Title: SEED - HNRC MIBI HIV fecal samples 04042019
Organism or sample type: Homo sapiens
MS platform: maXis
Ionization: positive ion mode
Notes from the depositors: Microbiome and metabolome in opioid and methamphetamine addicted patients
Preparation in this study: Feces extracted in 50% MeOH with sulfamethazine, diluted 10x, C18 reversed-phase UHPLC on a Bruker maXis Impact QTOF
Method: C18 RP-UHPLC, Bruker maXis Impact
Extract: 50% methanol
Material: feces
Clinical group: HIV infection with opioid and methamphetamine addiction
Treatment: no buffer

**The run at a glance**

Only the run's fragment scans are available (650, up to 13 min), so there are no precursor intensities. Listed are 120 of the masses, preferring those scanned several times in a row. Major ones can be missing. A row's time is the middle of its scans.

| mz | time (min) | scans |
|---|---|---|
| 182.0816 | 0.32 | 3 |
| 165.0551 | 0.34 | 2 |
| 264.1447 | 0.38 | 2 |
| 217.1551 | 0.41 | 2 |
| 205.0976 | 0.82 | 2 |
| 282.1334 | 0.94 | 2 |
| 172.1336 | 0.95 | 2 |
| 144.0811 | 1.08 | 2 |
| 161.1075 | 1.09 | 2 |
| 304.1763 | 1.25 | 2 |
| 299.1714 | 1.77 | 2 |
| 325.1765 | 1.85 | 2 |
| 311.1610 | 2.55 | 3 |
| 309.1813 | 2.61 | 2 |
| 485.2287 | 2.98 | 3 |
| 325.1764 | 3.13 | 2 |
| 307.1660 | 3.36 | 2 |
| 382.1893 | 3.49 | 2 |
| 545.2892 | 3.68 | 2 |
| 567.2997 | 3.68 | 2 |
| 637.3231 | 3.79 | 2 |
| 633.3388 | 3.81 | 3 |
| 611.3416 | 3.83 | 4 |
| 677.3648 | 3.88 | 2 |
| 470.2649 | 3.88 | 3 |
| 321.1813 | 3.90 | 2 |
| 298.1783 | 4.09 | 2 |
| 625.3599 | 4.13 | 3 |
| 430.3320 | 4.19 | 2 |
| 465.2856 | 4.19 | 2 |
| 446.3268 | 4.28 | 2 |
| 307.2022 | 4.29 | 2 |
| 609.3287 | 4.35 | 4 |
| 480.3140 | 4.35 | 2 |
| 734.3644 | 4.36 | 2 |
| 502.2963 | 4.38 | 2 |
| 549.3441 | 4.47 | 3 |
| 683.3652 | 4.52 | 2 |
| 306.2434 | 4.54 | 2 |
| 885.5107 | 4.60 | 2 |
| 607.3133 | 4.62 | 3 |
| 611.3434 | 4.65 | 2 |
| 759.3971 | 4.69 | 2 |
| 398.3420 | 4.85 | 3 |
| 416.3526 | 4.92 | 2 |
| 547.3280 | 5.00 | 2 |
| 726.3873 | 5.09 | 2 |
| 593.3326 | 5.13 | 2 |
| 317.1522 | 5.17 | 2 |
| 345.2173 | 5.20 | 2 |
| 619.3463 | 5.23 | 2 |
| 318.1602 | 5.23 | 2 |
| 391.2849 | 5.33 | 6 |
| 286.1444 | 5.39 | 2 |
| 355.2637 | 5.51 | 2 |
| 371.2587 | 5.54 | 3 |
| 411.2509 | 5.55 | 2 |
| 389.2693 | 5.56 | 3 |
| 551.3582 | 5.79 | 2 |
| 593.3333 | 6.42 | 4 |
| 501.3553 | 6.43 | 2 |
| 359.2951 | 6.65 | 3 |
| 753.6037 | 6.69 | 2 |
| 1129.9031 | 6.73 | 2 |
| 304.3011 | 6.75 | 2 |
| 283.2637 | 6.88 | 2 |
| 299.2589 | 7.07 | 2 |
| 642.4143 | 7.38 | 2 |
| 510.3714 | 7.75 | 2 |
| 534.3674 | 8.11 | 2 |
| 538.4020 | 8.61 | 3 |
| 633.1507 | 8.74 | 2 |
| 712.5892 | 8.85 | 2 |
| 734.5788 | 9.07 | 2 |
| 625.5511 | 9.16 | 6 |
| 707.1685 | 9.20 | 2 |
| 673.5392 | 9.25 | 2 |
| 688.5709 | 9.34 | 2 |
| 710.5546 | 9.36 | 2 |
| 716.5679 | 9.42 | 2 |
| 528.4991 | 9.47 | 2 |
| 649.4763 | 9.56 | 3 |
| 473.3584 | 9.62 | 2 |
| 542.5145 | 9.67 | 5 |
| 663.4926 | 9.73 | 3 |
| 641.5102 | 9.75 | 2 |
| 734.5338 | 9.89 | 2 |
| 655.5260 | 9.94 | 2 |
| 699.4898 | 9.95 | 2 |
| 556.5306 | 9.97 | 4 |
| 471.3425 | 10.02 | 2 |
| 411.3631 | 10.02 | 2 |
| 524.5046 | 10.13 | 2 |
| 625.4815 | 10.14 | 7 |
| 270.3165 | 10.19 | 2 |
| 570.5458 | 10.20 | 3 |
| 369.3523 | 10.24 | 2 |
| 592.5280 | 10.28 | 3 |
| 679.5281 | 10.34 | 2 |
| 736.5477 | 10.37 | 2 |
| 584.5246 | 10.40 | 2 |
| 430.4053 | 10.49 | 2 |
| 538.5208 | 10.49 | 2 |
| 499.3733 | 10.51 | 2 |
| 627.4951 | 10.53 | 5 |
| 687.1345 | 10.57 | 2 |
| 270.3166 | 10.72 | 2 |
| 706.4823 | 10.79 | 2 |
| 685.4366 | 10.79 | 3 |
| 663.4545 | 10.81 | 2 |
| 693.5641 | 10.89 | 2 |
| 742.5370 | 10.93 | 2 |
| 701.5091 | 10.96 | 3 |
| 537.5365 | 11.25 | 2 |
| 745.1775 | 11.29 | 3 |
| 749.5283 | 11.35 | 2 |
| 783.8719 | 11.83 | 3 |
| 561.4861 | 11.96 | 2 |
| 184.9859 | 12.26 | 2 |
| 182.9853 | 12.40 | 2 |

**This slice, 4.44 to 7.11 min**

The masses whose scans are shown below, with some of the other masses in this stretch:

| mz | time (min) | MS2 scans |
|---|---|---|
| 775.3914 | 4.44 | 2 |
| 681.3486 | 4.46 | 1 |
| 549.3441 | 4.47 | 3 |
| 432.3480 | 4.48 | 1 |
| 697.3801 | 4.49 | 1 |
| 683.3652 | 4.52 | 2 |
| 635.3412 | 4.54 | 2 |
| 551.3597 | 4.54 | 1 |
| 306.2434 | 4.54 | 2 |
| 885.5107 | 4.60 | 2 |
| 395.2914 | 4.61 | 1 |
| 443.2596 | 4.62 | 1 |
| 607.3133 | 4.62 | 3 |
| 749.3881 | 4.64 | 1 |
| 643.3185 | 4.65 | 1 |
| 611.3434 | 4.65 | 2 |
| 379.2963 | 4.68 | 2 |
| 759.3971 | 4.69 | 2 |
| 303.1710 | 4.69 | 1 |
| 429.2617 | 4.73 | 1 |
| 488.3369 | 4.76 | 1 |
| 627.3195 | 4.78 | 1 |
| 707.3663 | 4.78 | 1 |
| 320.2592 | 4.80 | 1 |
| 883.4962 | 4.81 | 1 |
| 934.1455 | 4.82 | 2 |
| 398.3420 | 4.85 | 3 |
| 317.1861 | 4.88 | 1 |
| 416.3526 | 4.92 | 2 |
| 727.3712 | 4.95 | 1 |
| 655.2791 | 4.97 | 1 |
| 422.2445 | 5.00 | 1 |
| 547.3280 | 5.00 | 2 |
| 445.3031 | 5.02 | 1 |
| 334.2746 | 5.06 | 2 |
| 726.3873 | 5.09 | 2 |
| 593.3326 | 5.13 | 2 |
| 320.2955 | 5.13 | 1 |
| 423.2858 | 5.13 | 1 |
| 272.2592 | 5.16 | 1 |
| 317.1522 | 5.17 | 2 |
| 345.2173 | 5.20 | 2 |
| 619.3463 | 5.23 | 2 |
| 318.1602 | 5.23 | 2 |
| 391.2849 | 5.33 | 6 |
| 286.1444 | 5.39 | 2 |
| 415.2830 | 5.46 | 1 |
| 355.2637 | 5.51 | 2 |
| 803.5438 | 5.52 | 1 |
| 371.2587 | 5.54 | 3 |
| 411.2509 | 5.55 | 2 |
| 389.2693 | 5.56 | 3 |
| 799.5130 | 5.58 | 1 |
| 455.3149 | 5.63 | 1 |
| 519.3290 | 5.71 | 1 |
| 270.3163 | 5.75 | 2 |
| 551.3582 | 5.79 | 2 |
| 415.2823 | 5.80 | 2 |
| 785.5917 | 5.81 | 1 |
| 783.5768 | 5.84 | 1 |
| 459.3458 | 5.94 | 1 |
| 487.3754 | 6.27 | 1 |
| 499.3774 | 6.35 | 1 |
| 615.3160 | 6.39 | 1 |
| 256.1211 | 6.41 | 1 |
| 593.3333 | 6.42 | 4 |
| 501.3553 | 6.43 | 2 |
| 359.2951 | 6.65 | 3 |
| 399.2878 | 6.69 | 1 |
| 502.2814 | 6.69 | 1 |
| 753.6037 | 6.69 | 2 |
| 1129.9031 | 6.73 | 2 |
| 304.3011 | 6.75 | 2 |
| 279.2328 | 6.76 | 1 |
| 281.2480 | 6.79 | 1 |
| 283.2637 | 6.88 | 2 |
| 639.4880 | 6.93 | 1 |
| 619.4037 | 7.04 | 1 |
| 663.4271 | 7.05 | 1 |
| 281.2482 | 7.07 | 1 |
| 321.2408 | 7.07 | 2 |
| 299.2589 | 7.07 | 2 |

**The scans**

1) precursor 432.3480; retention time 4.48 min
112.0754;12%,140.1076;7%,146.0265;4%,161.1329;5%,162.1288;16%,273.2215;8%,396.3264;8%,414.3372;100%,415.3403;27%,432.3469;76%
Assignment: Tentatively CC1CNC2C(C)C3C(CC4C5CCC6CC(O)CCC6(C)C5CCC43C)OC2(O)C1 or a related isomer (C27H45NO3, [M+H]+). Confidence 0.51. Class: Steroids and steroid derivatives.
Ranked candidates for C27H45NO3 [M+H]+: 0.35 CC1CNC2C(C)C3C(CC4C5CCC6CC(O)CCC6(C)C5CCC43C)OC2(O)C1; 0.06 CC1CNC2(CC1O)OC1CC3C4CCC5CC(O)CCC5(C)C4CCC3(C)C1C2C; 0.03 Peimine, CC1CCC2N(C1)CC1C3CC4C(CC(O)C5CC(O)CCC54C)C3CCC1C2(C)O; 0.56 not listed
Peaks: 112.0754: C6H10NO+; 140.1076: C8H14NO+; 161.1329: C12H17+; 162.1288: C11H16N+; 273.2215: C19H29O+; 396.3264: C27H42NO+; 414.3372: C27H44NO2+; 432.3469: precursor

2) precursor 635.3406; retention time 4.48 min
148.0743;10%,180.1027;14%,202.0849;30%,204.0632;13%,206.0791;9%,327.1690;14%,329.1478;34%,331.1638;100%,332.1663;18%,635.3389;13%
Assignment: Best ion formula, uncertain: C33H48N4NaO7+. Another ion of the same compound would help confirm this. Confidence 0.66.
Peaks: 148.0743: C7H11NNaO+; 180.1027: C10H14NO2+; 202.0849: C10H13NNaO2+; 204.0632: C9H11NNaO3+; 206.0791: C9H13NNaO3+; 327.1690: C17H24N2NaO3+; 329.1478: C16H22N2NaO4+; 331.1638: C16H24N2NaO4+; 635.3389: precursor

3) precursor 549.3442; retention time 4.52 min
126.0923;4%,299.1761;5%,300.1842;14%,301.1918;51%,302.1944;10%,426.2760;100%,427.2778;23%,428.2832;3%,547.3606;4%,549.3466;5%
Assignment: Ion C32H45N4O4+, likely [M+H]+ of C32H44N4O4; structure open. Confidence 0.93. Class: Tetrapyrroles and derivatives.
Peaks: 299.1761: C18H23N2O2+; 300.1842: C18H24N2O2+•; 301.1918: C18H25N2O2+; 426.2760: C25H36N3O3+; 549.3466: precursor

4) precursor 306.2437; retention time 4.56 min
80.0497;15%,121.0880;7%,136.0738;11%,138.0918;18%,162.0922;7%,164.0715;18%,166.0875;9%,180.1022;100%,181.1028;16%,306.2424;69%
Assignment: The ion is C19H32NO2+. Confidence 0.99.
Peaks: 80.0497: C5H6N+; 138.0918: C8H12NO+; 162.0922: C10H12NO+; 164.0715: C9H10NO2+; 166.0875: C9H12NO2+; 180.1022: C10H14NO2+; 306.2424: precursor

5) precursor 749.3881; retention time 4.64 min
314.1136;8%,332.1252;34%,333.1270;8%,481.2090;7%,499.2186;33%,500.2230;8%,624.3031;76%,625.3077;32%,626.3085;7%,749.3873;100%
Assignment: C38H48F3N10O3+ fits the precursor's mass; [M+H]+ of C38H47F3N10O3. Structure not assigned.
Peaks: 314.1136: C9H13FN9O3+; 624.3031: C31H37F3N9O2+; 749.3873: precursor

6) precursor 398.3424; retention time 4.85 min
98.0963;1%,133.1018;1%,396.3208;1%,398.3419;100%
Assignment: The ion is C27H44NO+. Confidence 0.97. Class: Steroids and steroid derivatives.
Ranked candidates for C27H43NO [M+H]+: 0.12 Veralinine, CC1CCC(C(C)C2(C)CCC3C2=CCC2C3CC=C3CC(O)CCC32C)NC1; 0.06 CC1CC2CC(C=CC3CCNCC3)CCC2(C)C2CCC3(C)C(=O)CCC3C12; 0.05 CC1CCC2(C)C(=CCC3C4CCC5(CC6NCCCC6O5)C(C)C4C(C)C32)C1; 0.77 not listed
Peaks: 98.0963: C6H12N+; 133.1018: C10H13+; 398.3419: precursor

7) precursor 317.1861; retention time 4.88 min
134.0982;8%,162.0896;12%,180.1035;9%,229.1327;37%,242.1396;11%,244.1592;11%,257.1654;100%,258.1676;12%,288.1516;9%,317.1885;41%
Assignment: Mass differences fit C2H4O2 to 257.1654.

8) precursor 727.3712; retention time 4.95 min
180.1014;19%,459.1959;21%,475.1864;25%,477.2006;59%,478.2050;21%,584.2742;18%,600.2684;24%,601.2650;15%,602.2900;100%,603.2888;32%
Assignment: Candidate ion formulas, none certain: C41H51N4O8+ 0.22.

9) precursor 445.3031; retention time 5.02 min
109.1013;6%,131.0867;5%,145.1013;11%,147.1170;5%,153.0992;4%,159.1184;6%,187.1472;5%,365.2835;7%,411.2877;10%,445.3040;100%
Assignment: Low-mass fragments fit 147.1170 C11H15+, 145.1013 C11H13+, 109.1013 C8H13+.

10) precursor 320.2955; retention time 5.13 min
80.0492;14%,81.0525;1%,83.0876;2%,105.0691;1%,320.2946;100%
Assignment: The ion is C21H38NO+. Confidence 0.90.
Peaks: 80.0492: C5H6N+; 105.0691: C8H9+; 320.2946: precursor

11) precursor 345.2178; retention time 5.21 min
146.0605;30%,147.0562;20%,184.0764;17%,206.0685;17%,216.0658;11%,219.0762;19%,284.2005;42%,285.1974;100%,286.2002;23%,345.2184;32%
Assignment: Ion C20H29N2O3+, likely [M+H]+ of C20H28N2O3; structure open. Confidence 0.85.
Peaks: 146.0605: C9H8NO+; 147.0562: C8H7N2O+; 184.0764: C12H10NO+; 206.0685: C10H10N2O3+•; 216.0658: C12H10NO3+; 219.0762: C11H11N2O3+; 284.2005: C19H26NO+; 285.1974: C18H25N2O+; 345.2184: precursor

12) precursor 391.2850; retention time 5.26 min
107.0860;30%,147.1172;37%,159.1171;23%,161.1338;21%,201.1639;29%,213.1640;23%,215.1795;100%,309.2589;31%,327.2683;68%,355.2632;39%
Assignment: [M+H]+, C24H38O4, CC(CCC(=O)O)C1CCC2C3CCC4CC(O)CCC4(C)C3CC(=O)C12C, 12-Ketolithocholic acid [level 2]. Class: Steroids and steroid derivatives.
Peaks: 107.0860: C8H11+; 147.1172: C11H15+; 159.1171: C12H15+; 161.1338: C12H17+; 201.1639: C15H21+; 213.1640: C16H21+; 215.1795: C16H23+; 309.2589: C23H33+; 327.2683: C23H35O+; 355.2632: C24H35O2+

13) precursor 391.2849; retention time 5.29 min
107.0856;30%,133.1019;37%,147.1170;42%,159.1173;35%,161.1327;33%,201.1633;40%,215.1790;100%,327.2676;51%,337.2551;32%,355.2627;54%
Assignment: [M+H]+, C24H38O4, CC(CCC(=O)O)C1CCC2C3CCC4CC(O)CCC4(C)C3CC(=O)C12C, 12-Ketolithocholic acid [level 2]. (Lipids and lipid-like molecules > Steroids and steroid derivatives).
Peaks: 107.0856: C8H11+; 133.1019: C10H13+; 147.1170: C11H15+; 159.1173: C12H15+; 161.1327: C12H17+; 201.1633: C15H21+; 215.1790: C16H23+; 355.2627: C24H35O2+

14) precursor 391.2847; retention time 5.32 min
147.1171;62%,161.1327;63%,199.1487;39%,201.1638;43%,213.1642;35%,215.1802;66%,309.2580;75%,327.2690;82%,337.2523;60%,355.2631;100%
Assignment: [M+H]+ of 12-Ketolithocholic acid (C24H38O4); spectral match. CC(CCC(=O)O)C1CCC2C3CCC4CC(O)CCC4(C)C3CC(=O)C12C.
Peaks: 147.1171: C11H15+; 161.1327: C12H17+; 199.1487: C15H19+; 201.1638: C15H21+; 213.1642: C16H21+; 215.1802: C16H23+; 309.2580: C23H33+; 327.2690: C23H35O+; 337.2523: C24H33O+; 355.2631: C24H35O2+

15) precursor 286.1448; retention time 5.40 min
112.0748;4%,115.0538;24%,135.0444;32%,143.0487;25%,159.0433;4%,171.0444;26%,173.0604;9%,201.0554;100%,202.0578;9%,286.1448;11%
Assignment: Piperine, C17H19NO3, [M+H]+, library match (level 2). SMILES O=C(C=CC=Cc1ccc2c(c1)OCO2)N1CCCCC1.
Peaks: 115.0538: C9H7+; 135.0444: C8H7O2+; 143.0487: C10H7O+; 171.0444: C11H7O2+; 173.0604: C11H9O2+ from *C=CC=Cc1ccc2c(c1)OCO2; 201.0554: C12H9O3+ from *C(=O)C=CC=Cc1ccc2c(c1)OCO2; 286.1448: precursor

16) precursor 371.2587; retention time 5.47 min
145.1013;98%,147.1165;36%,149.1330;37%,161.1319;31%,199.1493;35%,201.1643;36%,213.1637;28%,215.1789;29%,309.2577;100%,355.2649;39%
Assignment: The ion is C24H35O3+. Confidence 0.98. Class: Steroids and steroid derivatives.
Peaks: 145.1013: C11H13+; 147.1165: C11H15+; 149.1330: C11H17+; 161.1319: C12H17+; 199.1493: C15H19+; 201.1643: C15H21+; 213.1637: C16H21+; 215.1789: C16H23+; 309.2577: C23H33+

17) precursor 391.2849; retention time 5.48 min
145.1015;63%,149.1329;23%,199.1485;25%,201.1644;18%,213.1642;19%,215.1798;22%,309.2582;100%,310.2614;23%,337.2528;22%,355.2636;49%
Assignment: Level 2: 12-Ketolithocholic acid | C24H38O4 | [M+H]+ | CC(CCC(=O)O)C1CCC2C3CCC4CC(O)CCC4(C)C3CC(=O)C12C.
Peaks: 145.1015: C11H13+; 149.1329: C11H17+; 199.1485: C15H19+; 201.1644: C15H21+; 213.1642: C16H21+; 215.1798: C16H23+; 309.2582: C23H33+; 337.2528: C24H33O+; 355.2636: C24H35O2+

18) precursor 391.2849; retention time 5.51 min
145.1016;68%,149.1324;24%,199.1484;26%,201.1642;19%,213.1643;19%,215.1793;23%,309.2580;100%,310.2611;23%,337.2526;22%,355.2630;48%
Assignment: Level 2: 12-Ketolithocholic acid | C24H38O4 | [M+H]+ | CC(CCC(=O)O)C1CCC2C3CCC4CC(O)CCC4(C)C3CC(=O)C12C. Compound class: Lipids and lipid-like molecules > Steroids and steroid derivatives.
Peaks: 145.1016: C11H13+; 149.1324: C11H17+; 199.1484: C15H19+; 201.1642: C15H21+; 213.1643: C16H21+; 215.1793: C16H23+; 309.2580: C23H33+; 337.2526: C24H33O+; 355.2630: C24H35O2+

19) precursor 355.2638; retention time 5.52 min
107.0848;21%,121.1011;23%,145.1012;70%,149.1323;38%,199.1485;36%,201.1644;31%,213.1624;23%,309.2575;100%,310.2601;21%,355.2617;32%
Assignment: The ion is C24H35O2+. Confidence 1.00. Class: Steroids and steroid derivatives. May be an in-source fragment.
Peaks: 107.0848: C8H11+; 121.1011: C9H13+; 145.1012: C11H13+; 149.1323: C11H17+; 199.1485: C15H19+; 201.1644: C15H21+; 309.2575: C23H33+; 355.2617: precursor

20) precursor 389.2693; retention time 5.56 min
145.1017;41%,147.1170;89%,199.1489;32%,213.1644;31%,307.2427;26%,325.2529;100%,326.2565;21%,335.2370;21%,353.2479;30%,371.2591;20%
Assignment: The ion is C24H37O4+. Confidence 1.00.
Peaks: 145.1017: C11H13+; 147.1170: C11H15+; 199.1489: C15H19+; 213.1644: C16H21+; 307.2427: C23H31+; 325.2529: C23H33O+; 335.2370: C24H31O+; 353.2479: C24H33O2+; 371.2591: C24H35O3+

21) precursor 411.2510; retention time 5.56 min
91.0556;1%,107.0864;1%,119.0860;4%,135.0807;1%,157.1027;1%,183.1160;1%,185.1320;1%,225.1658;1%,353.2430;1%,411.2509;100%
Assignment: Ion C24H36NaO4+, likely [M+Na]+ of C24H36O4; structure open. Confidence 0.93. Class: Steroids and steroid derivatives.
Ranked candidates for C24H36O4 [M+Na]+: 0.45 3,12-Diketocholanic acid, CC(CCC(=O)O)C1CCC2C3CCC4CC(=O)CCC4(C)C3CC(=O)C12C; 0.23 7alpha-hydroxy-3-oxochol-4-en-24-oate, CC(CCC(=O)O)C1CCC2C3C(O)CC4=CC(=O)CCC4(C)C3CCC12C; 0.08 3,6-Diketocholanic acid, CC(CCC(=O)O)C1CCC2C3CC(=O)C4CC(=O)CCC4(C)C3CCC12C; 0.24 not listed
Peaks: 107.0864: C8H11+; 119.0860: C9H11+; 135.0807: C9H11O+; 185.1320: C14H17+; 411.2509: precursor

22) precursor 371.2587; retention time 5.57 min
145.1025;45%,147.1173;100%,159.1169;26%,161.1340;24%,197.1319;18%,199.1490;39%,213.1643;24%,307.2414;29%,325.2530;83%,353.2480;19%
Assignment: The ion is C24H35O3+. Confidence 1.00. Class: Steroids and steroid derivatives.
Peaks: 147.1173: C11H15+; 159.1169: C12H15+; 199.1490: C15H19+; 213.1643: C16H21+; 325.2530: C23H33O+; 353.2480: C24H33O2+

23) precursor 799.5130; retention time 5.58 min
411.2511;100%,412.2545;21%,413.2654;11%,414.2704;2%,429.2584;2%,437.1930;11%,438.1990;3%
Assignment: Comes out with scan 21, and together they fit one molecule, C24H36O4, as [M+Na]+ there and [2M+Na]+ here. That would make the ion C48H72NaO8+.
Peaks: 411.2511: C24H36NaO4+; 437.1930: C24H30NaO6+

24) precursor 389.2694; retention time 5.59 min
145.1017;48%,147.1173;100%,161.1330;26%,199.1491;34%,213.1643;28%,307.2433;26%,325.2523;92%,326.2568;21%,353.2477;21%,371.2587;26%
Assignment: Appears at about the same time as scan 21, and the two masses fit one molecule, C24H36O4, as [M+Na]+ there and [M+H]+ here. That would make the ion C24H37O4+.
Peaks: 145.1017: C11H13+; 147.1173: C11H15+; 161.1330: C12H17+; 199.1491: C15H19+; 213.1643: C16H21+; 307.2433: C23H31+; 325.2523: C23H33O+; 353.2477: C24H33O2+; 371.2587: C24H35O3+

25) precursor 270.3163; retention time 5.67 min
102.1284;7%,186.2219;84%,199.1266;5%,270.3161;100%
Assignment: The ion is C18H40N+. Confidence 0.99. Class: Organonitrogen compounds.
Peaks: 102.1284: C6H16N+; 186.2219: C12H28N+; 270.3161: precursor

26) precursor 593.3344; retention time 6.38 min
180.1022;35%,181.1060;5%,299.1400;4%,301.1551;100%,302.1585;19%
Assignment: The ion is C33H45N4O6+. Confidence 1.00.
Peaks: 180.1022: C10H14NO2+; 299.1400: C17H19N2O3+; 301.1551: C17H21N2O3+

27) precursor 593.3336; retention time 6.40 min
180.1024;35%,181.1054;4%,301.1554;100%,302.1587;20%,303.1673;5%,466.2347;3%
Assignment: The ion is C33H45N4O6+. Confidence 1.00. Class: Tetrapyrroles and derivatives.
Peaks: 180.1024: C10H14NO2+; 301.1554: C17H21N2O3+; 303.1673: C12H23N4O5+

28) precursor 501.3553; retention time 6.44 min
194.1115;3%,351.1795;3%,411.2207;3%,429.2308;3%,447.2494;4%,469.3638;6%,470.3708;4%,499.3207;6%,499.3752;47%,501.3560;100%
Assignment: Best ion formula, uncertain: C29H50NaO5+. Another ion of the same compound would help confirm this.

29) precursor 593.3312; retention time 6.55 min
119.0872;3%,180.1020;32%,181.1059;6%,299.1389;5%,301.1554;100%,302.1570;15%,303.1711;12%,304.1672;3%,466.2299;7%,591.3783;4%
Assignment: Ion C33H45N4O6+, likely [M+H]+ of C33H44N4O6; structure open. Confidence 0.97. Class: Tetrapyrroles and derivatives.
Ranked candidates for C33H44N4O6 [M+H]+: 0.45 Urobilinogen, CCC1=C(C)C(Cc2[nH]c(Cc3[nH]c(CC4NC(=O)C(C)=C4CC)c(C)c3CCC(=O)O)c(CCC(=O)O)c2C)NC1=O; 0.55 not listed
Peaks: 180.1020: C10H14NO2+; 299.1389: C17H19N2O3+; 301.1554: C17H21N2O3+; 303.1711: C17H23N2O3+

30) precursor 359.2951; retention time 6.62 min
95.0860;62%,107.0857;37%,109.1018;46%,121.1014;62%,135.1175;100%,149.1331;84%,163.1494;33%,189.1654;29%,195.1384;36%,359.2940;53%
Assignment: The ion is C24H39O2+. Confidence 1.00. Class: Steroids and steroid derivatives.
Peaks: 95.0860: C7H11+; 107.0857: C8H11+; 109.1018: C8H13+; 121.1014: C9H13+; 135.1175: C10H15+; 149.1331: C11H17+; 163.1494: C12H19+; 195.1384: C12H19O2+; 359.2940: precursor

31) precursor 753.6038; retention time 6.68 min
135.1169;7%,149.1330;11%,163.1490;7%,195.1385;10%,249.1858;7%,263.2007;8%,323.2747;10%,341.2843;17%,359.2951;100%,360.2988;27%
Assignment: The ion is C48H81O6+. Confidence 1.00.
Peaks: 135.1169: C10H15+; 149.1330: C11H17+; 163.1490: C12H19+; 195.1385: C12H19O2+; 249.1858: C16H25O2+; 263.2007: C17H27O2+; 323.2747: C24H35+; 341.2843: C24H37O+; 359.2951: C24H39O2+

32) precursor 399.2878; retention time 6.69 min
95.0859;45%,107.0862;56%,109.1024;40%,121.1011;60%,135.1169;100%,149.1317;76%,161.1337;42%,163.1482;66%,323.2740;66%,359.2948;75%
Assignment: Putatively Lithocholic acid (C24H40O3, [M+Na]+): CC(CCC(=O)O)C1CCC2C3CCC4CC(O)CCC4(C)C3CCC12C. (Lipids and lipid-like molecules / Steroids and steroid derivatives).
Peaks: 95.0859: C7H11+; 107.0862: C8H11+; 109.1024: C8H13+; 121.1011: C9H13+; 135.1169: C10H15+; 161.1337: C12H17+; 163.1482: C12H19+; 323.2740: C24H35+; 359.2948: C24H39O2+

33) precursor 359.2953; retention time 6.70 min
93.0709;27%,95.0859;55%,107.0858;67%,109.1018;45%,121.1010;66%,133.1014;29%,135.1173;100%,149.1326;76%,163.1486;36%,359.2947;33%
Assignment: Appears at about the same time as scan 32, and the two masses fit one molecule, C24H40O3, as [M+Na]+ there and [M+H-H2O]+ here. So this ion is probably C24H39O2+.
Peaks: 93.0709: C7H9+; 95.0859: C7H11+; 107.0858: C8H11+; 109.1018: C8H13+; 121.1010: C9H13+; 133.1014: C10H13+; 135.1173: C10H15+; 149.1326: C11H17+; 163.1486: C12H19+; 359.2947: precursor

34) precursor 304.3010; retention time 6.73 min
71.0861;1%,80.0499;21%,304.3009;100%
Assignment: Cetylpyridinium, CCCCCCCCCCCCCCCC[n+]1ccccc1 or a close isomer (C21H38N, [M]+). Confidence 0.97. Class: Pyridines and derivatives.
Peaks: 71.0861: C5H11+; 80.0499: C5H6N+; 304.3009: precursor

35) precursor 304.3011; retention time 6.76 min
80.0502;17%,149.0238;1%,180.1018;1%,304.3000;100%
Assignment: Best ion formula, uncertain: C21H38N+. Confidence 0.78. Class: Pyridines and derivatives.
Peaks: 80.0502: C5H6N+; 304.3000: precursor

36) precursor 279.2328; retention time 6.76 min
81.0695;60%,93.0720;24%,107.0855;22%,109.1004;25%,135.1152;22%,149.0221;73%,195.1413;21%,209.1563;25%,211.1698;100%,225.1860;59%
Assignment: Best ion formula, uncertain: C18H31O2+. This scan alone may not settle the call. Confidence 0.89.
Peaks: 81.0695: C6H9+; 107.0855: C8H11+; 109.1004: C8H13+; 211.1698: C13H23O2+; 225.1860: C14H25O2+

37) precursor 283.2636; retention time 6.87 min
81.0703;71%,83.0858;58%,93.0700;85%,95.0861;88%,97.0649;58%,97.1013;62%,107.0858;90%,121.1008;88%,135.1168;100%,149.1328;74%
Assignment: Ion C18H35O2+, likely [M+H]+ of C18H34O2; structure open. Confidence 0.86.
Peaks: 81.0703: C6H9+; 83.0858: C6H11+; 93.0700: C7H9+; 95.0861: C7H11+; 97.0649: C6H9O+; 97.1013: C7H13+; 107.0858: C8H11+; 121.1008: C9H13+; 135.1168: C10H15+; 149.1328: C11H17+

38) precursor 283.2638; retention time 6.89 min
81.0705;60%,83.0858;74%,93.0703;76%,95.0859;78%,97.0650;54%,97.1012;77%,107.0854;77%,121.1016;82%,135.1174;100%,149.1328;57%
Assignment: The ion is C18H35O2+. Confidence 1.00. Class: Fatty Acyls.
Peaks: 81.0705: C6H9+; 83.0858: C6H11+; 93.0703: C7H9+; 95.0859: C7H11+; 97.0650: C6H9O+; 97.1012: C7H13+; 107.0854: C8H11+; 121.1016: C9H13+; 135.1174: C10H15+; 149.1328: C11H17+

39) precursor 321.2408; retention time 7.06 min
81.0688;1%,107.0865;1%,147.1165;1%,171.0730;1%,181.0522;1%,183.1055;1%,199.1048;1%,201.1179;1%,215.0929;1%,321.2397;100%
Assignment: Best ion formula, uncertain: C18H34NaO3+. This scan alone may not settle the call.

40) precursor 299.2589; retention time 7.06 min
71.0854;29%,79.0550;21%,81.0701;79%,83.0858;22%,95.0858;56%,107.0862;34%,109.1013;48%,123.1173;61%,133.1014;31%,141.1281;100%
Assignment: [M+H]+ of C18H34O3; best candidate, uncertain: 10-Oxooctadecanoic acid, CCCCCCCCC(=O)CCCCCCCCC(=O)O. Confidence 0.65. Class: Fatty Acyls.
Ranked candidates for C18H34O3 [M+H]+: 0.65 10-Oxooctadecanoic acid, CCCCCCCCC(=O)CCCCCCCCC(=O)O; 0.35 not listed
Peaks: 71.0854: C5H11+; 79.0550: C6H7+; 81.0701: C6H9+; 83.0858: C6H11+; 95.0858: C7H11+; 107.0862: C8H11+; 109.1013: C8H13+; 123.1173: C9H15+; 133.1014: C10H13+; 141.1281: C9H17O+

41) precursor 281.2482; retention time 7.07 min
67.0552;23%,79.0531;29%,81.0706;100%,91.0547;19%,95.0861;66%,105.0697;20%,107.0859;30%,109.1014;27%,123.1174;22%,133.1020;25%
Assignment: Appears at about the same time as scan 40, and the two masses fit one molecule, C18H34O3, as [M+H]+ there and [M+H-H2O]+ here. A weak lead: FA 18:1;O, C18H34O3, [M+H-H2O]+. Confidence 0.57.
Peaks: 67.0552: C5H7+; 81.0706: C6H9+; 91.0547: C7H7+; 95.0861: C7H11+; 105.0697: C8H9+; 107.0859: C8H11+; 109.1014: C8H13+; 123.1174: C9H15+; 133.1020: C10H13+

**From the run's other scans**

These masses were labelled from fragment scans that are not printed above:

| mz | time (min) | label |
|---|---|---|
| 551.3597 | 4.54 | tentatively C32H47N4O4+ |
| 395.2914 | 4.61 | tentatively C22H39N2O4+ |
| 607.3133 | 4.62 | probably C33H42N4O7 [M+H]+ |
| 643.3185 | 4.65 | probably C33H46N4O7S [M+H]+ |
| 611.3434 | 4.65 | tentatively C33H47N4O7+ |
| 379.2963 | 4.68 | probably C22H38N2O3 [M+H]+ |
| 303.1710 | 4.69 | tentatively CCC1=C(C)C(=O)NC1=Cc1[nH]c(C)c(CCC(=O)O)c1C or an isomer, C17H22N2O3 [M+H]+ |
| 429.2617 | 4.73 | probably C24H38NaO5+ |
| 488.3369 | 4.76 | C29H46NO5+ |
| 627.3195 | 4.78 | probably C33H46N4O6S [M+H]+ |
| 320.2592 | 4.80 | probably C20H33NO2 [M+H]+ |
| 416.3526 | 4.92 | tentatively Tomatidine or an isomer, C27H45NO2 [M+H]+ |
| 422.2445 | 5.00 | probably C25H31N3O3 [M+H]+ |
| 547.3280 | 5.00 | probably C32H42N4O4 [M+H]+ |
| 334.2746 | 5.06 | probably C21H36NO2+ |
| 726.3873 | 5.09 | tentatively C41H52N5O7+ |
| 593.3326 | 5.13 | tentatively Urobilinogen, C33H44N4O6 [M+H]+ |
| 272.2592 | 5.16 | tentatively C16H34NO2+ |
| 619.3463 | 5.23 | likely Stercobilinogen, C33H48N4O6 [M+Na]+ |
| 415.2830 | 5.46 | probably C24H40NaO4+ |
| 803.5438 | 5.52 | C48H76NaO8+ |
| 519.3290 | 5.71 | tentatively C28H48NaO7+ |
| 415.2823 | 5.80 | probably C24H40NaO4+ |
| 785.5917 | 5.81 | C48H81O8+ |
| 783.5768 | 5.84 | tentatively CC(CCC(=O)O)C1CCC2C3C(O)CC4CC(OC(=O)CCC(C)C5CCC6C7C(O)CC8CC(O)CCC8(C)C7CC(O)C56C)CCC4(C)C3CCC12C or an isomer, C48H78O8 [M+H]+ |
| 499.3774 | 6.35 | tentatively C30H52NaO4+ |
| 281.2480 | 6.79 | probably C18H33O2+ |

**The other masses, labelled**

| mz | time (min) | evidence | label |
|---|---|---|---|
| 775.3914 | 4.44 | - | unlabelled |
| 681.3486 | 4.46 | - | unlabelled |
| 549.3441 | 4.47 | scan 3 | probably C32H44N4O4 [M+H]+ |
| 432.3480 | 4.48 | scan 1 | tentatively CC1CNC2C(C)C3C(CC4C5CCC6CC(O)CCC6(C)C5CCC43C)OC2(O)C1 or an isomer, C27H45NO3 [M+H]+ |
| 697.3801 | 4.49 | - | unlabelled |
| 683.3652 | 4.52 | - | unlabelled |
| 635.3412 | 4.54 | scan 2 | tentatively C33H48N4NaO7+ |
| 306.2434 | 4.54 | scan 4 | C19H32NO2+ |
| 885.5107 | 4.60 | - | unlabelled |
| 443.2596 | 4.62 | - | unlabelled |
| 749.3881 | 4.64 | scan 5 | probably C38H47F3N10O3 [M+H]+ |
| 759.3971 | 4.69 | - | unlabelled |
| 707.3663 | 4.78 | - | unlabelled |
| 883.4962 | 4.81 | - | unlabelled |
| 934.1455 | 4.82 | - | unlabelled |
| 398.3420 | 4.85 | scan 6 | C27H44NO+ |
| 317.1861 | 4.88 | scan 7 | unlabelled |
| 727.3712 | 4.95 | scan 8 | unlabelled |
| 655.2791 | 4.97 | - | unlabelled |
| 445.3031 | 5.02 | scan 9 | unlabelled |
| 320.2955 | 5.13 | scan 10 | C21H38NO+ |
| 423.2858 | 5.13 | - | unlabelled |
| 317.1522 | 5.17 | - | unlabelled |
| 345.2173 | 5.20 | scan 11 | probably C20H28N2O3 [M+H]+ |
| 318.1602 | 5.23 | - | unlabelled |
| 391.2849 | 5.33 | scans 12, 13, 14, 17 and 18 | putatively 12-Ketolithocholic acid, C24H38O4 [M+H]+ |
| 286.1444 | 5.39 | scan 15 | putatively Piperine, C17H19NO3 [M+H]+ |
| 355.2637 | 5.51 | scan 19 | C24H35O2+ |
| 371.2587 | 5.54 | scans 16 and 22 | C24H35O3+ |
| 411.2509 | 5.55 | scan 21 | probably C24H36O4 [M+Na]+ |
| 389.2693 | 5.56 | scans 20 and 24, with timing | probably [M+H]+ of the molecule that gives 411.2509 (C24H36O4) |
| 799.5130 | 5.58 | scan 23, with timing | probably [2M+Na]+ of the molecule that gives 411.2509 (C24H36O4) |
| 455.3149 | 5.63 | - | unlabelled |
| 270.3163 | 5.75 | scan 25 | C18H40N+ |
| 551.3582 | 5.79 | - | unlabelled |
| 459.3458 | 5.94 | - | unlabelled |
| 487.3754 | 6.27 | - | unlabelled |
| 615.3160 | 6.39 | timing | probably [M+Na]+ of the molecule that gives 593.3333 (C33H44N4O6) |
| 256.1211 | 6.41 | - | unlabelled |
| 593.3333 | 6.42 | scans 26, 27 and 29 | probably C33H44N4O6 [M+H]+ |
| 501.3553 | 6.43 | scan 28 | tentatively C29H50NaO5+ |
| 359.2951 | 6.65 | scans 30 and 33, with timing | probably [M+H-H2O]+ of the molecule that gives 399.2878 (putatively Lithocholic acid) |
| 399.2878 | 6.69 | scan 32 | putatively Lithocholic acid, C24H40O3 [M+Na]+ |
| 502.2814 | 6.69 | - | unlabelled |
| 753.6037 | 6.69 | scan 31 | C48H81O6+ |
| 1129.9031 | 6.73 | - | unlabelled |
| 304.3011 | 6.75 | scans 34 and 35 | Cetylpyridinium or an isomer, C21H38N [M]+, usually a lab contaminant |
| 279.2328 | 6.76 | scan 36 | tentatively C18H31O2+ |
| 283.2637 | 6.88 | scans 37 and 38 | probably C18H34O2 [M+H]+ |
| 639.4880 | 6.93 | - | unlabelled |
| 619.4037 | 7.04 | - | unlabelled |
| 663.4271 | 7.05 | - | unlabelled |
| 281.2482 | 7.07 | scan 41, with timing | probably [M+H-H2O]+ of the molecule that gives 299.2589 (tentatively 10-Oxooctadecanoic acid) |
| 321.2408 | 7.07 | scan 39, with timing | probably [M+Na]+ of the molecule that gives 299.2589 (tentatively 10-Oxooctadecanoic acid) |
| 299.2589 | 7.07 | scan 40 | tentatively 10-Oxooctadecanoic acid, C18H34O3 [M+H]+ |

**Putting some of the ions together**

- At 5.55 min, 3 masses probably come from one molecule, C24H36O4: 411.2509 [M+Na]+, 389.2693 [M+H]+ and 799.5130 [2M+Na]+.
- At 6.42 min, 2 masses probably come from one molecule, C33H44N4O6: 593.3333 [M+H]+ and 615.3160 [M+Na]+.
- At 6.69 min, 2 masses probably come from one molecule, putatively Lithocholic acid (C24H40O3): 399.2878 [M+Na]+ and 359.2951 [M+H-H2O]+.
- At 7.07 min, 3 masses probably come from one molecule, tentatively 10-Oxooctadecanoic acid (C18H34O3): 299.2589 [M+H]+, 321.2408 [M+Na]+ and 281.2482 [M+H-H2O]+.